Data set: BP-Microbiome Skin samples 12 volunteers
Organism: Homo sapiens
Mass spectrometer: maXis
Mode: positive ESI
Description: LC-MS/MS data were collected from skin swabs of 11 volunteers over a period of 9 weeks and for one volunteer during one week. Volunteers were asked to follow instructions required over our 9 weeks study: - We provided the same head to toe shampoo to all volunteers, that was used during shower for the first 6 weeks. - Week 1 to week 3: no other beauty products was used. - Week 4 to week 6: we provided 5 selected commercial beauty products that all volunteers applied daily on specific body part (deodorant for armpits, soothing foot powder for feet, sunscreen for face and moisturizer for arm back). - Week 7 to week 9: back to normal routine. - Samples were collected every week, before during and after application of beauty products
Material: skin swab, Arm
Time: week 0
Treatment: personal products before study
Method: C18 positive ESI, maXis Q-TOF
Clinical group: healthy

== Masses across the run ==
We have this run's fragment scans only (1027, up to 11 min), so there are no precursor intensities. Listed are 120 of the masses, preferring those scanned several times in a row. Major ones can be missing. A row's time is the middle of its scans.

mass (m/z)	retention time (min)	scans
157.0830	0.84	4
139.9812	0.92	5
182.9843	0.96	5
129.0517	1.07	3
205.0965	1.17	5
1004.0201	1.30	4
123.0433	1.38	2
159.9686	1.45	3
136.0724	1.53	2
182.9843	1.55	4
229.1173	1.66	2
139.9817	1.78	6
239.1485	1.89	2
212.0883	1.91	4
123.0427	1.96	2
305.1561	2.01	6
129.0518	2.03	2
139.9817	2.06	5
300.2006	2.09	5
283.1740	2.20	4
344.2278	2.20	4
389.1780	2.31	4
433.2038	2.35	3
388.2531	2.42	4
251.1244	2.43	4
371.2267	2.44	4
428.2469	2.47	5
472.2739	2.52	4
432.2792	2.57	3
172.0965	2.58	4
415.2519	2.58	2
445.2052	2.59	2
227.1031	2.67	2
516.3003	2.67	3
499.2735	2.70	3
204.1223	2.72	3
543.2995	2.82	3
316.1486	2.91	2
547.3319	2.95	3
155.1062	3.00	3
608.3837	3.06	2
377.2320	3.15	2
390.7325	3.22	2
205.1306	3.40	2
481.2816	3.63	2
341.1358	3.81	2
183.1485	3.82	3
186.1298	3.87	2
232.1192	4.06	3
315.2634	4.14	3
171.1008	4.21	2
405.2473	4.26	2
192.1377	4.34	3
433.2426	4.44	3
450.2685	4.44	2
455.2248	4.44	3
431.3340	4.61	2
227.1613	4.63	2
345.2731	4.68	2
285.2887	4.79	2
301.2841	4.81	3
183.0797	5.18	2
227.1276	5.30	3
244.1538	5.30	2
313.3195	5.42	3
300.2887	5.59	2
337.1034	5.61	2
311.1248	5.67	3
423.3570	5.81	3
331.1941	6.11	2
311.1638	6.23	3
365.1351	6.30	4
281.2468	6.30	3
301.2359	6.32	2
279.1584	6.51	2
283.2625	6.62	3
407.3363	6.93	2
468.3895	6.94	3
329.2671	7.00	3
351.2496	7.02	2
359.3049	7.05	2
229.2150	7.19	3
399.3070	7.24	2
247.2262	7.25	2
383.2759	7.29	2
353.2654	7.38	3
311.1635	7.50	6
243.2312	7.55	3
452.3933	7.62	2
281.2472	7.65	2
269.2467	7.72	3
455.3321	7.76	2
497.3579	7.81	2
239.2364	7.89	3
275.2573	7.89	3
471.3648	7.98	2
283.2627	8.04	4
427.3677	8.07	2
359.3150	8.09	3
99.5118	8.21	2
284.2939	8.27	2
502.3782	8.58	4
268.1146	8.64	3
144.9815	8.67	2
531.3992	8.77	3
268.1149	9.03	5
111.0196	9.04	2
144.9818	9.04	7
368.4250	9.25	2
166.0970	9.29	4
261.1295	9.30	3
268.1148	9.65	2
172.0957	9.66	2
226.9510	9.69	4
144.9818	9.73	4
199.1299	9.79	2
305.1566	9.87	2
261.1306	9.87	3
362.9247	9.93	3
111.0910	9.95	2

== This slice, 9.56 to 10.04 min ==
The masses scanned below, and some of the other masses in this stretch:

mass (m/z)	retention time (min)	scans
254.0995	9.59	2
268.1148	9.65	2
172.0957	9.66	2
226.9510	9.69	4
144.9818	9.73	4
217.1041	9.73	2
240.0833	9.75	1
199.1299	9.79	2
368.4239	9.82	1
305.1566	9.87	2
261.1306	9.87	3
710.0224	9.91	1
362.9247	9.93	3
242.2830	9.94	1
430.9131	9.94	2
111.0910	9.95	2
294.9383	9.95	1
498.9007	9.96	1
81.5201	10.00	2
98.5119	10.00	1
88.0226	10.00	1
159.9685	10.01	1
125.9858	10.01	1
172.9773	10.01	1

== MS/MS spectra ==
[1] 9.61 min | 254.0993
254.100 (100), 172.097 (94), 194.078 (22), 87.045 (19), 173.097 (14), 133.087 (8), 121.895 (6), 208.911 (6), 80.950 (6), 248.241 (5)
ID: C10H17NNaO5+; most likely C10H17NO5 as [M+Na]+. No structure assigned. Confidence 0.71. Class: Carboxylic acids and derivatives. This scan alone may not settle the call.
Candidates for C10H17NO5 [M+Na]+, with the chance of each:
  2-[acetyl(2-acetyloxyethyl)amino]ethyl acetate, CC(=O)OCCN(CCOC(C)=O)C(C)=O (35%)
  something else (65%)
Peak formulas, by exact mass:
  87.045: C4H7O2+
  133.087: C6H13O3+
  172.097: C8H14NO3+
  194.078: C8H13NNaO3+
  254.100: C10H17NNaO5+ (precursor)

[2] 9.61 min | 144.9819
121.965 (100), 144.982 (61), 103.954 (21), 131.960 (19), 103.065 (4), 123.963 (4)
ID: Likely inorganic or metal-containing ion. Confidence 0.80.

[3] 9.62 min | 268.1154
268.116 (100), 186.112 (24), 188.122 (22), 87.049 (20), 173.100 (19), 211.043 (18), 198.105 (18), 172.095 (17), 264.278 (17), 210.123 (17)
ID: Composition C11H19NNaO5+; not identified further. This scan alone may not settle the call.

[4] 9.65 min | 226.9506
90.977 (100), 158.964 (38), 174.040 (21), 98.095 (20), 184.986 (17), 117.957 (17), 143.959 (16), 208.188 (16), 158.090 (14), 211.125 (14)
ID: Likely salt cluster ion. This scan alone may not settle the call. Confidence 0.95.

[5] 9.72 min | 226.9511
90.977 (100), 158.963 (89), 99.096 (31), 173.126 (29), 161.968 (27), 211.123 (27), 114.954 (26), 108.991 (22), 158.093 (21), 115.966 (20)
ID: Likely salt cluster ion. This scan alone may not settle the call. Confidence 0.95.

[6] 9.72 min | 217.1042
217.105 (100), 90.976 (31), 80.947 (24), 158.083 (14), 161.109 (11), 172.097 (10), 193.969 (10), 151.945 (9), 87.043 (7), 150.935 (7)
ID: Likely inorganic or metal-containing ion. This scan alone may not settle the call. Confidence 0.77.

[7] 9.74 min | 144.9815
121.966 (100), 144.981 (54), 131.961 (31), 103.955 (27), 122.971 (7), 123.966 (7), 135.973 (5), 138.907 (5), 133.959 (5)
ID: Likely inorganic or metal-containing ion. Confidence 0.80.

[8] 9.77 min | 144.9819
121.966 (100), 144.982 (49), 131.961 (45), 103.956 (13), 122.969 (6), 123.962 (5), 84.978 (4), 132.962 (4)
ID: Likely inorganic or metal-containing ion. Confidence 0.80.

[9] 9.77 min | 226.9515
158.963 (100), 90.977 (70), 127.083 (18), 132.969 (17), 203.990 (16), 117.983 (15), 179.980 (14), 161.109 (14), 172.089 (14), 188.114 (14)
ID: Likely salt cluster ion. This scan alone may not settle the call. Confidence 0.78.

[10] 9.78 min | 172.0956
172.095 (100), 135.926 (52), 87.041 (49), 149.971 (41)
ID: Tentative composition C8H14NO3+. This scan alone may not settle the call.

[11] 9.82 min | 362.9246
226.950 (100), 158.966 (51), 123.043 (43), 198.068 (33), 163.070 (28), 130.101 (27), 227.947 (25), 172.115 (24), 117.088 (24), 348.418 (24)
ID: Likely salt cluster ion. This scan alone may not settle the call. Confidence 0.77.

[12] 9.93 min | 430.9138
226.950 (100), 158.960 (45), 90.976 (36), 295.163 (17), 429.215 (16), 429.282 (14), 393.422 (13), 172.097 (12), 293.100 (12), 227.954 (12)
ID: Likely salt cluster ion. This scan alone may not settle the call. Confidence 0.74.

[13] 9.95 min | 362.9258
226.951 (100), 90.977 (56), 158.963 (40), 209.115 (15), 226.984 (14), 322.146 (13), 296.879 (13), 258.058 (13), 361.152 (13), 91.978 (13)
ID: Likely salt cluster ion. Confidence 0.80.

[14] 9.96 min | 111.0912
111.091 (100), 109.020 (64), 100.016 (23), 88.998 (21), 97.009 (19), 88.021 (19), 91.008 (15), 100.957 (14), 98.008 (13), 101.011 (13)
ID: Tentative composition C6H11N2+. This scan alone may not settle the call. Some main peaks are unassigned, so the spectrum may be mixed.

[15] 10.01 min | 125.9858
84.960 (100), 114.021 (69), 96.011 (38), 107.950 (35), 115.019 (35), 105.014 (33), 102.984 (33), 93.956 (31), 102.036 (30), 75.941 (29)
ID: Likely calcium adduct ion: CaC3H4NO2+. This scan alone may not settle the call. Confidence 0.83.

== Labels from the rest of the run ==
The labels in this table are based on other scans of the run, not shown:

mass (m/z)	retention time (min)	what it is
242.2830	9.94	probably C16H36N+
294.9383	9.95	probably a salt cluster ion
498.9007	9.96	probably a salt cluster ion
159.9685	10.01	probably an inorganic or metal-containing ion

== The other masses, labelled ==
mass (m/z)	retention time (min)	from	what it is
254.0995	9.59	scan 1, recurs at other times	probably C10H17NO5 [M+Na]+ (perhaps background, or a peak's tail)
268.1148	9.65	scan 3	probably C11H19NNaO5+
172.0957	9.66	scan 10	tentatively C8H14NO3+
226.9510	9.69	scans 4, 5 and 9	probably a salt cluster ion
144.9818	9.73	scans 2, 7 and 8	probably an inorganic or metal-containing ion
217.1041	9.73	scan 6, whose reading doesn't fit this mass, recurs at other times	unknown (perhaps background, or a peak's tail)
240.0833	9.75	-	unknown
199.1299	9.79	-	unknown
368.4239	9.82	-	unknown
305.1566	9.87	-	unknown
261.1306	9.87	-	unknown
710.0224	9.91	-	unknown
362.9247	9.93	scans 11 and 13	probably a salt cluster ion
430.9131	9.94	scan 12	probably a salt cluster ion
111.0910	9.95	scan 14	tentatively C6H11N2+ (the spectrum may be mixed)
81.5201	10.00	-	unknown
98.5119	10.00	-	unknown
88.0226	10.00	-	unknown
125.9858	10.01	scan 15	probably a calcium adduct ion
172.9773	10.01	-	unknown